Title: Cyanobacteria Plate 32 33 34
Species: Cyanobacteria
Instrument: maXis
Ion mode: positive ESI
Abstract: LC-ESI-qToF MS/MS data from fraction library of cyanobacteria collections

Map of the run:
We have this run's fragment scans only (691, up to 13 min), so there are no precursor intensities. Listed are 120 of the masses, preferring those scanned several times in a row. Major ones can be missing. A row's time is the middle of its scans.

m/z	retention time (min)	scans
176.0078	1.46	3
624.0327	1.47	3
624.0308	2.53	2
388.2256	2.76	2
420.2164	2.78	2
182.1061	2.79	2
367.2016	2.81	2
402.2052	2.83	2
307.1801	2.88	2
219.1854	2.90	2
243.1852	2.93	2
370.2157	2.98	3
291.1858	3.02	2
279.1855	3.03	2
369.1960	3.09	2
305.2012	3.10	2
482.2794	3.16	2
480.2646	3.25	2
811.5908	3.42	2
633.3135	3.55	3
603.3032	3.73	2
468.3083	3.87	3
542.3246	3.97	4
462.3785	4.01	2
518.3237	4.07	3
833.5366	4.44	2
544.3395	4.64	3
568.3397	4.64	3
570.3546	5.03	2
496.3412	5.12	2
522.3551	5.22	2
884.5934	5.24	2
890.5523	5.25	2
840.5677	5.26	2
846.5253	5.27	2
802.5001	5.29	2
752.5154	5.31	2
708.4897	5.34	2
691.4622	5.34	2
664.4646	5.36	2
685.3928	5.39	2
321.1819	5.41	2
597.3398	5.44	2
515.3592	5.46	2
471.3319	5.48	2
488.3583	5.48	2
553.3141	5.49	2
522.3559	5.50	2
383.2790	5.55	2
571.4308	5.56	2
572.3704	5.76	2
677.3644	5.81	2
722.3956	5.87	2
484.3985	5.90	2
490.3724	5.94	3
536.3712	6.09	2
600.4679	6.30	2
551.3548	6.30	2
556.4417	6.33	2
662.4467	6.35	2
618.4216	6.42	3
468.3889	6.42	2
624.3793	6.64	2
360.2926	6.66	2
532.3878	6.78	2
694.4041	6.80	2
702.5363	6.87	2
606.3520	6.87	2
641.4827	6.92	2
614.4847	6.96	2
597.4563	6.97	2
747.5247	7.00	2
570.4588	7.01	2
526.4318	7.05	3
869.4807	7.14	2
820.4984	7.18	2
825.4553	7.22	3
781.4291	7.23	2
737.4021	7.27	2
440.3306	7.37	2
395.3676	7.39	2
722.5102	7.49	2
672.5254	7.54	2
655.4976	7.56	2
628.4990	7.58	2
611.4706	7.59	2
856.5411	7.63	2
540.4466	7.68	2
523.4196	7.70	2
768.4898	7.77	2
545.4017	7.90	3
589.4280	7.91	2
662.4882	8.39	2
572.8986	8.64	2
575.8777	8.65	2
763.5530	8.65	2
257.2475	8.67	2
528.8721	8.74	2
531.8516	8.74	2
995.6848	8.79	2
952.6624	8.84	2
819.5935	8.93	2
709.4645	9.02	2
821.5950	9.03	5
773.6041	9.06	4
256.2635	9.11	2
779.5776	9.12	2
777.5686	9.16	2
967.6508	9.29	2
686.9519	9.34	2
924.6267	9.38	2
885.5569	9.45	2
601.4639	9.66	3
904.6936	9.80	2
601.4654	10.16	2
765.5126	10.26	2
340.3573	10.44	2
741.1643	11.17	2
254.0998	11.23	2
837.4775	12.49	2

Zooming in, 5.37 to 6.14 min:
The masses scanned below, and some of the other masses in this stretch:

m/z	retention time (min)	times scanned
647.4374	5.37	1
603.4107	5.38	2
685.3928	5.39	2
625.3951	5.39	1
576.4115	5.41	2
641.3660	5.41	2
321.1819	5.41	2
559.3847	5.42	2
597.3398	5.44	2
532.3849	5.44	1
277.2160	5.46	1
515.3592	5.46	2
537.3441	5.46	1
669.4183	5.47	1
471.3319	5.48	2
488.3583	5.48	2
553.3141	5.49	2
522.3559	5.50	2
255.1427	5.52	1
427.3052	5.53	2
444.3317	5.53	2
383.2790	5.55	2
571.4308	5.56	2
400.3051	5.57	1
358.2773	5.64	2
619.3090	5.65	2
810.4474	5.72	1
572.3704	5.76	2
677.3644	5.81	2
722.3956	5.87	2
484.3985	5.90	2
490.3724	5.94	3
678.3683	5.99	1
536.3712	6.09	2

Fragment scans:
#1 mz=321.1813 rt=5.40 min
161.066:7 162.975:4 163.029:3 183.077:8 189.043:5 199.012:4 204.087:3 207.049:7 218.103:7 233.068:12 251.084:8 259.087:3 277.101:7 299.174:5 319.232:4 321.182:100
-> Ion formula probably C20H26NaO2+. Another ion of the same compound would help confirm this.

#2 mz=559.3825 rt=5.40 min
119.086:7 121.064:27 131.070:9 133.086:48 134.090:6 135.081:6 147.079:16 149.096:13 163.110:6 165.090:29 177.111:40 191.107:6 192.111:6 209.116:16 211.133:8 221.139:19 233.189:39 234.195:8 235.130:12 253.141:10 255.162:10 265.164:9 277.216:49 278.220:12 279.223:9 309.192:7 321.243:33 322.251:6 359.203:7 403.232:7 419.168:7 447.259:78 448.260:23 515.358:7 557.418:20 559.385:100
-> Ion formula probably C30H55O9+. Another ion of the same compound would help confirm this.

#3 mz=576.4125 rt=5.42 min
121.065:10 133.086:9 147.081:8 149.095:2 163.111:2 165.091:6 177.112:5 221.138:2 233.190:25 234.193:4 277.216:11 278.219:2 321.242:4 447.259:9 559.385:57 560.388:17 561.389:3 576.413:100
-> Likely Anapoe-X-114, CC(C)(C)CC(C)(C)c1ccc(OCCOCCOCCOCCOCCOCCOCCOCCO)cc1 (C30H54O9, [M+NH4]+). (p = 0.74). Class: Benzene and substituted derivatives.
Ranked candidates for C30H54O9 [M+NH4]+:
  Anapoe-X-114, CC(C)(C)CC(C)(C)c1ccc(OCCOCCOCCOCCOCCOCCOCCOCCO)cc1: 0.74
  CCCCCCCCc1ccc(OCCOCCOCCOCCOCCOCCOCCOCCO)cc1: 0.04
  other: 0.22

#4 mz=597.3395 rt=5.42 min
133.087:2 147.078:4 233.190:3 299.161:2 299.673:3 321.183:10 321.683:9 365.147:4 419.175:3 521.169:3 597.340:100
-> Elutes with scan 3, and the two masses fit one molecule, C30H54O9, as [M+NH4]+ there and [M+K]+ here. So this ion is probably C30H54KO9+.

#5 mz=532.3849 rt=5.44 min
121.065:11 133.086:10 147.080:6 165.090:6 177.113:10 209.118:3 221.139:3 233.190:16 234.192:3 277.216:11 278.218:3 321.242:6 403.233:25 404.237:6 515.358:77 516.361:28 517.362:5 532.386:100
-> Likely CC(C)(C)CC(C)(C)c1ccc(OCCOCCOCCOCCOCCOCCOCCO)cc1 (C28H50O8, [M+NH4]+). (p = 0.76). Class: Benzene and substituted derivatives.
Ranked candidates for C28H50O8 [M+NH4]+:
  CC(C)(C)CC(C)(C)c1ccc(OCCOCCOCCOCCOCCOCCOCCO)cc1: 0.76
  CCCCCC(C)(C)c1ccc(OCCOCCOCCOCCOCCOCCOCCO)cc1: 0.04
  other: 0.20

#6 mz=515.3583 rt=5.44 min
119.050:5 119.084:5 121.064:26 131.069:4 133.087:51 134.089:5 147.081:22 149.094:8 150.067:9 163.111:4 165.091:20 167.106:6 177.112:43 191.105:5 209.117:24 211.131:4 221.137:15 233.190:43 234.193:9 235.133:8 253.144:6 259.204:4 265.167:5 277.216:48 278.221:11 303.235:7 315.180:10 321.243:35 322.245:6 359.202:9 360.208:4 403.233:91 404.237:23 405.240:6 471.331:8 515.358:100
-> Comes out with scan 5, and the two masses fit one molecule, C28H50O8, as [M+NH4]+ there and [M+H]+ here. Tentatively CC(C)(C)CC(C)(C)c1ccc(OCCOCCOCCOCCOCCOCCOCCO)cc1 (C28H50O8, [M+H]+). (p = 0.63). Class: Benzene and substituted derivatives.
Ranked candidates for C28H50O8 [M+H]+:
  CC(C)(C)CC(C)(C)c1ccc(OCCOCCOCCOCCOCCOCCOCCO)cc1: 0.63
  other: 0.37

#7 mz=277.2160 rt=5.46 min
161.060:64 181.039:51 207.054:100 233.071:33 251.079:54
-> Ion formula probably C18H29O2+.

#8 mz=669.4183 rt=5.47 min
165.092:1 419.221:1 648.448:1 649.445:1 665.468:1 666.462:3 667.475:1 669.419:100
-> Ion formula probably C34H62NaO11+. Another ion of the same compound would help confirm this.

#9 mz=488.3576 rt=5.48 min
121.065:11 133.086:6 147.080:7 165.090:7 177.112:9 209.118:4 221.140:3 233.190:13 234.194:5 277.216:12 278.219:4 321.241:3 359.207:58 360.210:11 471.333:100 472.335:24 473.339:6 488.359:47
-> Likely CC(C)(C)CC(C)(C)c1ccc(OCCOCCOCCOCCOCCOCCO)cc1 (C26H46O7, [M+NH4]+). (p = 0.76). Class: Benzene and substituted derivatives.
Ranked candidates for C26H46O7 [M+NH4]+:
  CC(C)(C)CC(C)(C)c1ccc(OCCOCCOCCOCCOCCOCCO)cc1: 0.76
  other: 0.24

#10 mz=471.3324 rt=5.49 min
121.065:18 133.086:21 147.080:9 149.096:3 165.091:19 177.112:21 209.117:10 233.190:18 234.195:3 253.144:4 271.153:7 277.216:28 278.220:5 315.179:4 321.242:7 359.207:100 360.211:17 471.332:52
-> Elutes with scan 9, and the two masses fit one molecule, C26H46O7, as [M+NH4]+ there and [M+H]+ here. Fragment formulas: 359.207 C18H31O7+, 277.216 C18H29O2+, 165.091 C10H13O2+, 121.065 C8H9O+. Tentatively CC(C)(C)CC(C)(C)c1ccc(OCCOCCOCCOCCOCCOCCO)cc1 (C26H46O7, [M+H]+). (p = 0.60). Class: Benzene and substituted derivatives.
Ranked candidates for C26H46O7 [M+H]+:
  CC(C)(C)CC(C)(C)c1ccc(OCCOCCOCCOCCOCCOCCO)cc1: 0.60
  other: 0.40

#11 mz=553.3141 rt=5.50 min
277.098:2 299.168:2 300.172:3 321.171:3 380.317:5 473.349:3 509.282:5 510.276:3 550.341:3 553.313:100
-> Comes out with scan 5, and the two masses fit one molecule, C28H50O8, as [M+NH4]+ there and [M+K]+ here. So this ion is probably C28H50KO8+.

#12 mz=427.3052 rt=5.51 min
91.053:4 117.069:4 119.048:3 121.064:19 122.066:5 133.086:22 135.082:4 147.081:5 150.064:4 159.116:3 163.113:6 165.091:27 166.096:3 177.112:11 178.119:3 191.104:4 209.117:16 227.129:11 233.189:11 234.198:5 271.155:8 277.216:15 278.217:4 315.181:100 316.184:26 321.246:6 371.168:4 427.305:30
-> Assigned product ions: 315.181 C16H27O6+, 209.117 C12H17O3+, 165.091 C10H13O2+, 121.064 C8H9O+. Likely CC(C)(C)CC(C)(C)c1ccc(OCCOCCOCCOCCOCCO)cc1 (C24H42O6, [M+H]+). (p = 0.72). Class: Benzene and substituted derivatives.
Ranked candidates for C24H42O6 [M+H]+:
  CC(C)(C)CC(C)(C)c1ccc(OCCOCCOCCOCCOCCO)cc1: 0.72
  other: 0.28

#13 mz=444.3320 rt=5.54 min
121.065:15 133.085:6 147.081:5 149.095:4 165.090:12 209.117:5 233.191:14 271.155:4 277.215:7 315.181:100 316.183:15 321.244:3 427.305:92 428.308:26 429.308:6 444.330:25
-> Elutes with scan 12, and the two masses fit one molecule, C24H42O6, as [M+H]+ there and [M+NH4]+ here. Likely CC(C)(C)CC(C)(C)c1ccc(OCCOCCOCCOCCOCCO)cc1 (C24H42O6, [M+NH4]+). (p = 0.74). Class: Benzene and substituted derivatives.
Ranked candidates for C24H42O6 [M+NH4]+:
  CC(C)(C)CC(C)(C)c1ccc(OCCOCCOCCOCCOCCO)cc1: 0.74
  CCCCCC(C)(C)c1ccc(OCCOCCOCCOCCOCCO)cc1: 0.05
  other: 0.21

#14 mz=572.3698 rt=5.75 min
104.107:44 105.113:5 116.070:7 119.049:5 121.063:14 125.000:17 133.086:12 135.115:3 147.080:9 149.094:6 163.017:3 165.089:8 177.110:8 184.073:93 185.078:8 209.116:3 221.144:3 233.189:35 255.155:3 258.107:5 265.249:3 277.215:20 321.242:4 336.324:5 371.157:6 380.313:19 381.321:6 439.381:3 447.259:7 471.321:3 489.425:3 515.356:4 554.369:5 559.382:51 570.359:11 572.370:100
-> Fragments are those of a lysophosphatidylcholine. Mass fits LPC 22:4, C30H54NO7P, as [M+H]+.

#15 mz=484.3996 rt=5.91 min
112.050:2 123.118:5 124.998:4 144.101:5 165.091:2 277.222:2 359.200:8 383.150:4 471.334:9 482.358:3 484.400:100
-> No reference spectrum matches. Formula: undetermined. By mass alone: 123.118 C9H15+, 112.050 C4H6N3O+.

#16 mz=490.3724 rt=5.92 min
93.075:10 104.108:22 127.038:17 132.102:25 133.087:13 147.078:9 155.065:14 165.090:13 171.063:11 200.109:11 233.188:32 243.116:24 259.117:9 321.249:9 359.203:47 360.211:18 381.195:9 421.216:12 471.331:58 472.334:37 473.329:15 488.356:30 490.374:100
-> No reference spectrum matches. Formula: undetermined. By mass alone: 133.087 C6H13O3+, 132.102 C6H14NO2+. Possible markers: 133.087 (polyethylene glycol unit).

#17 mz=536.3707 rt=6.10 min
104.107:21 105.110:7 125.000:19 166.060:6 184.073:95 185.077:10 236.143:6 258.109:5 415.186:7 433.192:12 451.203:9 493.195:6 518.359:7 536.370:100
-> Fragments are those of a lysophosphatidylcholine. Mass fits LPC 19:1, C27H54NO7P, as [M+H]+.

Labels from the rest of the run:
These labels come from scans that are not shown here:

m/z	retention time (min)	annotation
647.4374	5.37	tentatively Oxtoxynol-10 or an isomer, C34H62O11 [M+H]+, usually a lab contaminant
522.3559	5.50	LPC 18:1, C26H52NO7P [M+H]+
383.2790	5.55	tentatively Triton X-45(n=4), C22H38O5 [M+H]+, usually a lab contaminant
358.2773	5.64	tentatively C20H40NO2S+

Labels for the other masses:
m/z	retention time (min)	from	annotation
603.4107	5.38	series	likely an ethoxylated polymer, one of a series with steps of C2H4O
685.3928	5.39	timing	probably [M+K]+ of the molecule that gives 647.4374 (tentatively Oxtoxynol-10 or an isomer), usually a lab contaminant
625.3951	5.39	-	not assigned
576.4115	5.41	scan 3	likely Anapoe-X-114, C30H54O9 [M+NH4]+, usually a lab contaminant
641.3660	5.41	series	likely an ethoxylated polymer, one of a series with steps of C2H4O
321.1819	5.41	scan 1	tentatively C20H26NaO2+
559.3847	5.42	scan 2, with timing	probably [M+H]+ of the molecule that gives 576.4115 (likely Anapoe-X-114), usually a lab contaminant
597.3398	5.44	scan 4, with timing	probably [M+K]+ of the molecule that gives 576.4115 (likely Anapoe-X-114), usually a lab contaminant
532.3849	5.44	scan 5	likely CC(C)(C)CC(C)(C)c1ccc(OCCOCCOCCOCCOCCOCCOCCO)cc1, C28H50O8 [M+NH4]+, usually a lab contaminant
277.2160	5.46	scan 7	tentatively C18H29O2+
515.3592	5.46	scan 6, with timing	probably [M+H]+ of the molecule that gives 532.3849 (C28H50O8), usually a lab contaminant
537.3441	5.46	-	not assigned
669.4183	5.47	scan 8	tentatively C34H62NaO11+
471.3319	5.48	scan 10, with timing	probably [M+H]+ of the molecule that gives 488.3583 (C26H46O7), usually a lab contaminant
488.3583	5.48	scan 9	likely CC(C)(C)CC(C)(C)c1ccc(OCCOCCOCCOCCOCCOCCO)cc1, C26H46O7 [M+NH4]+, usually a lab contaminant
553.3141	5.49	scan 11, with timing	probably [M+K]+ of the molecule that gives 532.3849 (C28H50O8), usually a lab contaminant
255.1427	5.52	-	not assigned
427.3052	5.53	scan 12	likely CC(C)(C)CC(C)(C)c1ccc(OCCOCCOCCOCCOCCO)cc1, C24H42O6 [M+H]+, usually a lab contaminant
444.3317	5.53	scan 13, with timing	probably [M+NH4]+ of the molecule that gives 427.3052 (likely CC(C)(C)CC(C)(C)c1ccc(OCCOCCOCCOCCOCCO)cc1), usually a lab contaminant
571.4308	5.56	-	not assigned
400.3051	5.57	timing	probably [M+NH4]+ of the molecule that gives 383.2790 (tentatively Triton X-45(n=4)), usually a lab contaminant
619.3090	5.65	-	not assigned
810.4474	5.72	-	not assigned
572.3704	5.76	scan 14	LPC 22:4, C30H54NO7P [M+H]+
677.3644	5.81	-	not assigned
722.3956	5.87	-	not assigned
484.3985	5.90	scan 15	not assigned
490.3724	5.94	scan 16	not assigned
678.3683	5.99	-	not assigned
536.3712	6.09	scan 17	LPC 19:1, C27H54NO7P [M+H]+

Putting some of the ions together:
- At 5.37 min, 2 masses probably come from one molecule, tentatively Oxtoxynol-10 or an isomer (C34H62O11), usually a lab contaminant: 647.4374 [M+H]+ and 685.3928 [M+K]+.
- At 5.41 min, 3 masses probably come from one molecule, likely Anapoe-X-114 (C30H54O9), usually a lab contaminant: 576.4115 [M+NH4]+, 559.3847 [M+H]+ and 597.3398 [M+K]+.
- At 5.44 min, 3 masses probably come from one molecule, likely CC(C)(C)CC(C)(C)c1ccc(OCCOCCOCCOCCOCCOCCOCCO)cc1 (C28H50O8), usually a lab contaminant: 532.3849 [M+NH4]+, 515.3592 [M+H]+ and 553.3141 [M+K]+.
- At 5.48 min, 2 masses probably come from one molecule, likely CC(C)(C)CC(C)(C)c1ccc(OCCOCCOCCOCCOCCOCCO)cc1 (C26H46O7), usually a lab contaminant: 488.3583 [M+NH4]+ and 471.3319 [M+H]+.
- At 5.53 min, 2 masses probably come from one molecule, likely CC(C)(C)CC(C)(C)c1ccc(OCCOCCOCCOCCOCCO)cc1 (C24H42O6), usually a lab contaminant: 427.3052 [M+H]+ and 444.3317 [M+NH4]+.
- At 5.55 min, 2 masses probably come from one molecule, tentatively Triton X-45(n=4) (C22H38O5), usually a lab contaminant: 383.2790 [M+H]+ and 400.3051 [M+NH4]+.